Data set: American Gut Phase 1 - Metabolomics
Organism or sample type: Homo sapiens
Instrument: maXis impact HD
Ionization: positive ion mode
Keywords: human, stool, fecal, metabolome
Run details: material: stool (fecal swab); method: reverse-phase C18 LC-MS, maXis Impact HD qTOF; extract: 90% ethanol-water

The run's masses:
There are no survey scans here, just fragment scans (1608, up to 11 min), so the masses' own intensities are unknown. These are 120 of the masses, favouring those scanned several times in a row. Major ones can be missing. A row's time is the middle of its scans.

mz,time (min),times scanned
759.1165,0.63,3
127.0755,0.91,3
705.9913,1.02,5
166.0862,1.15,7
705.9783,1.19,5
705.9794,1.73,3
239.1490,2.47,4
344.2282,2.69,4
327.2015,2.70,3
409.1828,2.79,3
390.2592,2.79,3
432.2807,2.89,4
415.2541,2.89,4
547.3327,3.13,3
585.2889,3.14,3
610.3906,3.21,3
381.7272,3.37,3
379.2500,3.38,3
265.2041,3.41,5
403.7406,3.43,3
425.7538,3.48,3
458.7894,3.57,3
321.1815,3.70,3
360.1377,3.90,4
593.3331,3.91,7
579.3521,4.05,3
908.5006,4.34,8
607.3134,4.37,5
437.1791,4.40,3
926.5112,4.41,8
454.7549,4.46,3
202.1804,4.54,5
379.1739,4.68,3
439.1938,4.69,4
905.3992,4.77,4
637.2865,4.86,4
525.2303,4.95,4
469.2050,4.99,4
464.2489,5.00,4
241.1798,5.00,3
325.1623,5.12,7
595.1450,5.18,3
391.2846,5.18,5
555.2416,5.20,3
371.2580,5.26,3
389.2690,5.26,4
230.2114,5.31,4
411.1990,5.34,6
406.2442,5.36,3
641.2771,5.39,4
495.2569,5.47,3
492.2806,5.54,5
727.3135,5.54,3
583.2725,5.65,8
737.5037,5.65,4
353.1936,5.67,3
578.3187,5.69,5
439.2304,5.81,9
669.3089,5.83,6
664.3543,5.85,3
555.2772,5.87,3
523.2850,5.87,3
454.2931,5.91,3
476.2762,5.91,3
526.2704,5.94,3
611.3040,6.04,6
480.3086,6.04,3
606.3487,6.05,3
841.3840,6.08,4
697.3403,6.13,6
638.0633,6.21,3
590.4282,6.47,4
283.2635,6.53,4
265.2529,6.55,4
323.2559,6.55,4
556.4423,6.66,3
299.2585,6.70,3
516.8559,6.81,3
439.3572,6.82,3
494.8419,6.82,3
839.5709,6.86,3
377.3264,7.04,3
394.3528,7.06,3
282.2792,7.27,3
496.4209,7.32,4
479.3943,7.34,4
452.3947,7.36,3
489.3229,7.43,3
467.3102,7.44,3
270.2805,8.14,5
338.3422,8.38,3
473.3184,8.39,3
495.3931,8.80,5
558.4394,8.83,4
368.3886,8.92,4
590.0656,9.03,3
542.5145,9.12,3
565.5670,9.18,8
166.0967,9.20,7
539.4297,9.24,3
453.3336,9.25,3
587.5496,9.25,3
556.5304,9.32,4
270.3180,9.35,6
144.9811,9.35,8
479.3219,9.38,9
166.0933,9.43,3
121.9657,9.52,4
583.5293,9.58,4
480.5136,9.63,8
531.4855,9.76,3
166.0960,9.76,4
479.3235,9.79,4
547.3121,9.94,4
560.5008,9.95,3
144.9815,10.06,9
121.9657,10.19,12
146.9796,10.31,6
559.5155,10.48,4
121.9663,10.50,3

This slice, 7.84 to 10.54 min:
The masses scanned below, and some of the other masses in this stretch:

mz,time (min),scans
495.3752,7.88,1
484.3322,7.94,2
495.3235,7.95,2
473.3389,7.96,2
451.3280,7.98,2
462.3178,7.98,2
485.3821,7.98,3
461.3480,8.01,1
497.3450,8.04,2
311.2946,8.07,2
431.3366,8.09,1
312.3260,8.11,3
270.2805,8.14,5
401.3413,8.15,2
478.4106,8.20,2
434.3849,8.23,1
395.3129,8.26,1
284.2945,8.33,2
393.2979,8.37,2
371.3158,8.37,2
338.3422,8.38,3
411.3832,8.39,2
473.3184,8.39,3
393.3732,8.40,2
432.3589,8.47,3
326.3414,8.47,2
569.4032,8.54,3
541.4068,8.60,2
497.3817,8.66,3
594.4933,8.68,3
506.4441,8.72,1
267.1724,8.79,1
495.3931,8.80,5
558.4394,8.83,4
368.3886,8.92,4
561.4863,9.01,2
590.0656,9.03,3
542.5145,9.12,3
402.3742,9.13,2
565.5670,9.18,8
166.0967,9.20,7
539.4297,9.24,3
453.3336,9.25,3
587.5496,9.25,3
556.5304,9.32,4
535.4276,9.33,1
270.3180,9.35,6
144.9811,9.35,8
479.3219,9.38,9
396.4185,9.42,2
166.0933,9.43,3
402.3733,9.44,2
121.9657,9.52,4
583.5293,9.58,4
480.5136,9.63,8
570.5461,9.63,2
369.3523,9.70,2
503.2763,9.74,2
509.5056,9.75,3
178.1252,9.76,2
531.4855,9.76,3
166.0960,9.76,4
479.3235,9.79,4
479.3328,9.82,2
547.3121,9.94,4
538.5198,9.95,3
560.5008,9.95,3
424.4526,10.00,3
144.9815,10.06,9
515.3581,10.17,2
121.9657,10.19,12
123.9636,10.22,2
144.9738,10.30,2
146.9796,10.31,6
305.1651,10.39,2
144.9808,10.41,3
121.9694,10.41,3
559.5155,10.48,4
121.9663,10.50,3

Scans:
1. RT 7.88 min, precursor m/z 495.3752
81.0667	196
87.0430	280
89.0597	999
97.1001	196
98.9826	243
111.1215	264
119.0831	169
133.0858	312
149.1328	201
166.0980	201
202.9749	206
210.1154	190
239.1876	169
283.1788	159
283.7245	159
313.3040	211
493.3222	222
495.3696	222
Fragments with one fitting formula: 149.1328 C11H17+, 97.1001 C7H13+, 89.0597 C4H9O2+, 87.0430 C4H7O2+. Commonly read as 89.0597 (polyethylene glycol unit), though other structures fit. No confident formula. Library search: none.

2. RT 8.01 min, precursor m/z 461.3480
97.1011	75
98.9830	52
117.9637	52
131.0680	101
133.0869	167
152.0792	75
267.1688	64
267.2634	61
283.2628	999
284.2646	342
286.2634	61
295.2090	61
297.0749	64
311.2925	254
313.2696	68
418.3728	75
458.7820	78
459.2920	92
Tentative composition C25H49O7+. This scan alone may not settle the call. Estimated probability 0.70.
Peaks:
- 311.2925 C20H39O2+
- 283.2628 C18H35O2+
- 97.1011 C7H13+
Structure candidates for C25H48O7 [M+H]+, most likely first:
- CCCCCCCCCCCCCCCC(=O)OCCOCCOCCOCCC(=O)O: 0.08
- CCCCCCCCCCCCCCCC(=O)OCCOCCOCCOCC(=O)OC: 0.07
- not listed: 0.85

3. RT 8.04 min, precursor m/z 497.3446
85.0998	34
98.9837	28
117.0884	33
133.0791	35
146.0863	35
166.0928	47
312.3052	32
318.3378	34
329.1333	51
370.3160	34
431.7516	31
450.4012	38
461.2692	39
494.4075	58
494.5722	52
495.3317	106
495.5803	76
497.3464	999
Tentative composition C28H49O7+. This scan alone may not settle the call.

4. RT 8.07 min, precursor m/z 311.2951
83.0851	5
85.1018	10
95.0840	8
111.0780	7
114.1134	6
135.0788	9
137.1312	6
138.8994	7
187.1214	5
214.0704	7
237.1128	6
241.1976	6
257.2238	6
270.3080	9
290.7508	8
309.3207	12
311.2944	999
The ion is C20H39O2+. This scan alone may not settle the call.

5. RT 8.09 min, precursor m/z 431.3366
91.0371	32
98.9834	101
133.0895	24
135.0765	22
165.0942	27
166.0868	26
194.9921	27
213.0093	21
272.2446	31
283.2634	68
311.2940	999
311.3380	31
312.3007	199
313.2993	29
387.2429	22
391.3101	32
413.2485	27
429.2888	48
Tentative composition C24H47O6+. This scan alone may not settle the call. Estimated probability 0.87.
Peaks:
- 311.2940 C20H39O2+
- 283.2634 C18H35O2+

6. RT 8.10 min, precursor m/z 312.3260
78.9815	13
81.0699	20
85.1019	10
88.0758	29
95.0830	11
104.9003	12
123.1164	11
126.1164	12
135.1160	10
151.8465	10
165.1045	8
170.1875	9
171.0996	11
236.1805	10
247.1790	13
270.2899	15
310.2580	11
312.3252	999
The ion is C20H42NO+.

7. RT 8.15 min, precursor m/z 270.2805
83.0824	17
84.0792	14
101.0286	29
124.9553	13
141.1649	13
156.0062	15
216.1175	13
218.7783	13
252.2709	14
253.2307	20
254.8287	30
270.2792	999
The ion is C17H36NO+. This scan alone may not settle the call.

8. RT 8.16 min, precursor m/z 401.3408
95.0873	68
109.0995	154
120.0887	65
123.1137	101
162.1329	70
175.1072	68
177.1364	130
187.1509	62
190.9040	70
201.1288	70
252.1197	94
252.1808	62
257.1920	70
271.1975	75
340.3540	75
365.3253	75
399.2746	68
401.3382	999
Tentative composition C27H45O2+.

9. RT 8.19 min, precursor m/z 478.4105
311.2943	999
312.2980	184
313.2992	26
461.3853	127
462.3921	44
The ion is C26H56NO6+. Much of the strong signal is not assigned to this ion.

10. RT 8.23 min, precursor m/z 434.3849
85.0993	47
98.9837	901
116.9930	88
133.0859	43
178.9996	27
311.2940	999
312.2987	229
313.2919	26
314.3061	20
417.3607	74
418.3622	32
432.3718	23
The ion is C24H52NO5+. Much of the strong signal is not assigned to this ion.

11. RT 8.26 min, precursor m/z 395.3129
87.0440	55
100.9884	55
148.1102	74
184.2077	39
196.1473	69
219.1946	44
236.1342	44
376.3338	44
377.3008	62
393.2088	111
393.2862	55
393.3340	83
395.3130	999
Tentative composition C24H43O4+. This scan alone may not settle the call.

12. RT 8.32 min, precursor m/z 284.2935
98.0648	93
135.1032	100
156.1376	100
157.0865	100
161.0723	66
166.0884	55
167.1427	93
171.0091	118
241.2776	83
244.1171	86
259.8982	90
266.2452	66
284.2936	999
The ion is C18H38NO+. This scan alone may not settle the call.

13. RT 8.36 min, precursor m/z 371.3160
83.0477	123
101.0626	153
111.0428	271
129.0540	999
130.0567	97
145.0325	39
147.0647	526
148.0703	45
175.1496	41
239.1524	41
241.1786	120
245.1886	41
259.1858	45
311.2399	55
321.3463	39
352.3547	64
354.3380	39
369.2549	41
Likely Di(2-ethylhexyl) adipate, CCCCC(CC)COC(=O)CCCCC(=O)OCC(CC)CCCC (C22H42O4, [M+H]+). Estimated probability 0.83. Likely class: Fatty Acyls.
Peaks:
- 241.1786 C14H25O3+ (*C(=O)CCCCC(=O)OCC(CC)CCCC)
- 147.0647 C6H11O4+
- 129.0540 C6H9O3+
Structure candidates for C22H42O4 [M+H]+, most likely first:
- Di(2-ethylhexyl) adipate, CCCCC(CC)COC(=O)CCCCC(=O)OCC(CC)CCCC: 0.83
- not listed: 0.17

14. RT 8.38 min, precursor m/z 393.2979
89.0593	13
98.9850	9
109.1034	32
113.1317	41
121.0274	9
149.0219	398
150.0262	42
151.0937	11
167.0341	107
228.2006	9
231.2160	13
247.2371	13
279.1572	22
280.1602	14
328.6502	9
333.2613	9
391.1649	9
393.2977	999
Comes out with scan 13, and the two masses fit one molecule, C22H42O4, as [M+H]+ there and [M+Na]+ here. From this scan alone: Tentative composition C24H41O4+. This scan alone may not settle the call.

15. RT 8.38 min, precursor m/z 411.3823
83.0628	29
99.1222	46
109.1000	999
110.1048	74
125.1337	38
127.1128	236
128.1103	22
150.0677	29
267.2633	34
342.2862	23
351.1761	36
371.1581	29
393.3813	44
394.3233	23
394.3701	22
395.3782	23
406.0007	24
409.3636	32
Likely formula C26H50O3 ([M+H]+, ion C26H51O3+). This scan alone may not settle the call. Estimated probability 0.75.
Peaks:
- 109.1000 C8H13+

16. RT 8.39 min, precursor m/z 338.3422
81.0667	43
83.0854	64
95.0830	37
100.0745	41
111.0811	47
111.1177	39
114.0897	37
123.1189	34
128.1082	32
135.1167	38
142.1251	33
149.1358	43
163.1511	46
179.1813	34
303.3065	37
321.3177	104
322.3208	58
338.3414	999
The ion is C22H44NO+.

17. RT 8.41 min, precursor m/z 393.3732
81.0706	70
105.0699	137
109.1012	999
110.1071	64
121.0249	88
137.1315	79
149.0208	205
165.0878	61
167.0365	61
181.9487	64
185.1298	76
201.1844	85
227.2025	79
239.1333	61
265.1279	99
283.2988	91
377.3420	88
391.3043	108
Tentative composition C26H49O2+. Estimated probability 0.81.
Peaks:
- 377.3420 C25H45O2+
- 283.2988 C19H39O+
- 201.1844 C12H25O2+
- 137.1315 C10H17+
- 109.1012 C8H13+
- 105.0699 C8H9+
- 81.0706 C6H9+
Structure candidates for C26H48O2 [M+H]+, most likely first:
- geranyl hexadecanoate, CCCCCCCCCCCCCCCC(=O)OCC=C(C)CCC=C(C)C: 0.08
- [(9Z,12Z)-octadeca-9,12-dienyl] octanoate, CCCCCC=CCC=CCCCCCCCCOC(=O)CCCCCCC: 0.04
- not listed: 0.88

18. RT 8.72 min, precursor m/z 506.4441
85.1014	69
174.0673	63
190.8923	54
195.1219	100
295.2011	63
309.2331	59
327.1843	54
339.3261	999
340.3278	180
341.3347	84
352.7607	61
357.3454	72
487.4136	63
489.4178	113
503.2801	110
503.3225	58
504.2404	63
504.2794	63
Neutral losses: NH3 to 489.4178. Fragments with one fitting formula: 85.1014 C6H13+. No confident formula. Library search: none.

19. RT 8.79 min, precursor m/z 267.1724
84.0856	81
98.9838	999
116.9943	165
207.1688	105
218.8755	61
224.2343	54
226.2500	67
The ion is C12H28O4P+. Estimated probability 0.99.
Peaks:
- 98.9838 H4O4P+
Structure candidates for C12H27O4P [M+H]+, most likely first:
- Tributyl phosphate, CCCCOP(=O)(OCCCC)OCCCC: 0.14
- Triisobutyl phosphate, CC(C)COP(=O)(OCC(C)C)OCC(C)C: 0.08
- not listed: 0.78

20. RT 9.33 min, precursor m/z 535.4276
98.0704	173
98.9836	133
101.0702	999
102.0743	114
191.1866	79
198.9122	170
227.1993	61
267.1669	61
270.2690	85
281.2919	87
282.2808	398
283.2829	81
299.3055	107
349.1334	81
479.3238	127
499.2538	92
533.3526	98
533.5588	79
Fragments with one fitting formula: 101.0702 C4H9N2O+, 98.0704 C4H8N3+. No confident formula. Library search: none.

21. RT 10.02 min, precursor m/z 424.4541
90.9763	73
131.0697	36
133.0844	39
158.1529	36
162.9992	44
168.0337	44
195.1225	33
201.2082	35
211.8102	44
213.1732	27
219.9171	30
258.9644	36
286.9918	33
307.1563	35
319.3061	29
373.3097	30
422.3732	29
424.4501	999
Tentative composition C28H58NO+. This scan alone may not settle the call.

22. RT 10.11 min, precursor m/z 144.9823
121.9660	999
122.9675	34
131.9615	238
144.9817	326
Reads as inorganic or metal-containing ion. Estimated probability 0.80.

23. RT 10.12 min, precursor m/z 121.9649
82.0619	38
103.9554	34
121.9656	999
Reads as inorganic or metal-containing ion. This scan alone may not settle the call. Estimated probability 0.71.

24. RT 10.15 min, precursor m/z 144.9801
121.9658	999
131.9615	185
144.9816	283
Reads as inorganic or metal-containing ion. Estimated probability 0.80.

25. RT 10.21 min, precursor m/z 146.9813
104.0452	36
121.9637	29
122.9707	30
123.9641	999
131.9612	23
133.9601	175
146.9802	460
Reads as inorganic or metal-containing ion. Estimated probability 0.80.

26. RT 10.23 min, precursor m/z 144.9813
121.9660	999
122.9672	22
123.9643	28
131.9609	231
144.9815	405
Reads as inorganic or metal-containing ion. Estimated probability 0.80.

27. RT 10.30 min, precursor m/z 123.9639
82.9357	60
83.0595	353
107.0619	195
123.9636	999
Reads as inorganic or metal-containing ion. This scan alone may not settle the call. Estimated probability 0.70.

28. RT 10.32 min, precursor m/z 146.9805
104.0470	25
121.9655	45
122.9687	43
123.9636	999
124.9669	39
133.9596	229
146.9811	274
Reads as inorganic or metal-containing ion. Estimated probability 0.80.

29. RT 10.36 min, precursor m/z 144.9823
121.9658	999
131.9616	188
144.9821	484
Reads as inorganic or metal-containing ion. Estimated probability 0.80.

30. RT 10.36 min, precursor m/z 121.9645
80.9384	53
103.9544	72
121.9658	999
Reads as inorganic or metal-containing ion. This scan alone may not settle the call. Estimated probability 0.67.

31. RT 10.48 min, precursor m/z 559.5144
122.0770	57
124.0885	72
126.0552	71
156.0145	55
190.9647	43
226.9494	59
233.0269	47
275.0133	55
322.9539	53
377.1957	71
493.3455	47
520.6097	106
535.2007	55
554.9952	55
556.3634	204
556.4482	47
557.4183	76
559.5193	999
Tentative composition C34H68N2NaO2+. This ion alone may not settle the call.

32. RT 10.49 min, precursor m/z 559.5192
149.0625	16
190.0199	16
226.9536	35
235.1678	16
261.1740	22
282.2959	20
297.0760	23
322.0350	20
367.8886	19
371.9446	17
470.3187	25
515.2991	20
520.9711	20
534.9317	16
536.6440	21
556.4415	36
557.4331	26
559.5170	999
Tentative composition C34H68N2NaO2+. This ion alone may not settle the call.

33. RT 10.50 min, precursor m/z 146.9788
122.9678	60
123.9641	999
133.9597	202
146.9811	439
Reads as inorganic or metal-containing ion. Estimated probability 0.80.

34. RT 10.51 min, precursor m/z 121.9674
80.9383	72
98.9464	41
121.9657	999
Reads as inorganic or metal-containing ion. Estimated probability 0.80.

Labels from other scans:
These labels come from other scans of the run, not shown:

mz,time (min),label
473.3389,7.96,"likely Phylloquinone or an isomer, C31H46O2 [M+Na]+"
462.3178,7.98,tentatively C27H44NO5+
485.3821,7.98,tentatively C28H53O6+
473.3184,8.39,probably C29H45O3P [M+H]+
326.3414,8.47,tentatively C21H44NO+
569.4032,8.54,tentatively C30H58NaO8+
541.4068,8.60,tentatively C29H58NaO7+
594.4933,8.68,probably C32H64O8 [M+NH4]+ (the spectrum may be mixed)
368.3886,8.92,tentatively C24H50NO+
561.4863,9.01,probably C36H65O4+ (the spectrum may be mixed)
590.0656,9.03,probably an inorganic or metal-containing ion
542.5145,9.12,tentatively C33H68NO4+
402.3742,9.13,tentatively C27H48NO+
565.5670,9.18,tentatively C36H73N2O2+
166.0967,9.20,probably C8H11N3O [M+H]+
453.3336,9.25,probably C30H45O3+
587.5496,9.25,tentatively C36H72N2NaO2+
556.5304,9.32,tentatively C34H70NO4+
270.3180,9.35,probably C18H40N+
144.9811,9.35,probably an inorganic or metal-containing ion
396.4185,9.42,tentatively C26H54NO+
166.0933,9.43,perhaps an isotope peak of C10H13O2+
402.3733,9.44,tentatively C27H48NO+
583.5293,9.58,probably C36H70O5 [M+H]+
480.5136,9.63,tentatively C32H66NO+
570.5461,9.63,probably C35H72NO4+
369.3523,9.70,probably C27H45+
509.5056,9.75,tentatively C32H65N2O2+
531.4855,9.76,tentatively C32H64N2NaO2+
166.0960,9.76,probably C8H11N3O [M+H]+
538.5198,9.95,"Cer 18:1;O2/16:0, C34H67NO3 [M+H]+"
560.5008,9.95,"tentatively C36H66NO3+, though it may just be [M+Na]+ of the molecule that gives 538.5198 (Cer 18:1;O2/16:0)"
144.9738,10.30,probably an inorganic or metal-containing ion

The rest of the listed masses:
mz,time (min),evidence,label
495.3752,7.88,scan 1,unknown
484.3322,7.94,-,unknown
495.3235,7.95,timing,probably [M+2Na-H]+ of the molecule that gives 473.3389 (likely Phylloquinone or an isomer)
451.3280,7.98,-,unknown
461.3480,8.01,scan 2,tentatively C25H49O7+
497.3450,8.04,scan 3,tentatively C28H49O7+
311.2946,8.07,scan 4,probably C20H39O2+
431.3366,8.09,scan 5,tentatively C24H47O6+
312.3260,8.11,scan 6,probably C20H42NO+
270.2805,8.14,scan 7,probably C17H36NO+
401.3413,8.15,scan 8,tentatively C27H45O2+
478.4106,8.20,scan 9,probably C26H56NO6+ (the spectrum may be mixed)
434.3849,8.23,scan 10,probably C24H52NO5+ (the spectrum may be mixed)
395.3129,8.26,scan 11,tentatively C24H43O4+
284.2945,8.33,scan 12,probably C18H38NO+
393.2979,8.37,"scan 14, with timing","tentatively C24H41O4+, though it may just be [M+Na]+ of the molecule that gives 371.3158 (likely Di(2-ethylhexyl) adipate), usually a lab contaminant"
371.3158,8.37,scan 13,"likely Di(2-ethylhexyl) adipate, C22H42O4 [M+H]+, usually a lab contaminant"
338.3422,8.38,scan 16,probably C22H44NO+
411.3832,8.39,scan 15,probably C26H50O3 [M+H]+
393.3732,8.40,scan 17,tentatively C26H49O2+
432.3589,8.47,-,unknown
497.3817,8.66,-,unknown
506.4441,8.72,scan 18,unknown
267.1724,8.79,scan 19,C12H28O4P+
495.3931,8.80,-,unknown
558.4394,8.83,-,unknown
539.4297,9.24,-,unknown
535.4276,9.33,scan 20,unknown
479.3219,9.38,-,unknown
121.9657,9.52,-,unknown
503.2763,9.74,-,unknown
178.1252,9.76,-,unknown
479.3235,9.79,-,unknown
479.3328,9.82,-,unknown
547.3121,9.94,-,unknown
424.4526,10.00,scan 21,tentatively C28H58NO+
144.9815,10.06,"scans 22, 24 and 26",probably an inorganic or metal-containing ion
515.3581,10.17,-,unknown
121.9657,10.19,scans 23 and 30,probably an inorganic or metal-containing ion
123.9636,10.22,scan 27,probably an inorganic or metal-containing ion
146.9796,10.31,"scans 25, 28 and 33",probably an inorganic or metal-containing ion
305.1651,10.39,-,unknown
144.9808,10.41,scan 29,probably an inorganic or metal-containing ion
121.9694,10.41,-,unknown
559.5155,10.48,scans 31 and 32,tentatively C34H68N2NaO2+
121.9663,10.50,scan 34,probably an inorganic or metal-containing ion

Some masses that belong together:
- At 7.96 min, 2 masses probably come from one molecule, likely Phylloquinone or an isomer (C31H46O2): 473.3389 [M+Na]+ and 495.3235 [M+2Na-H]+.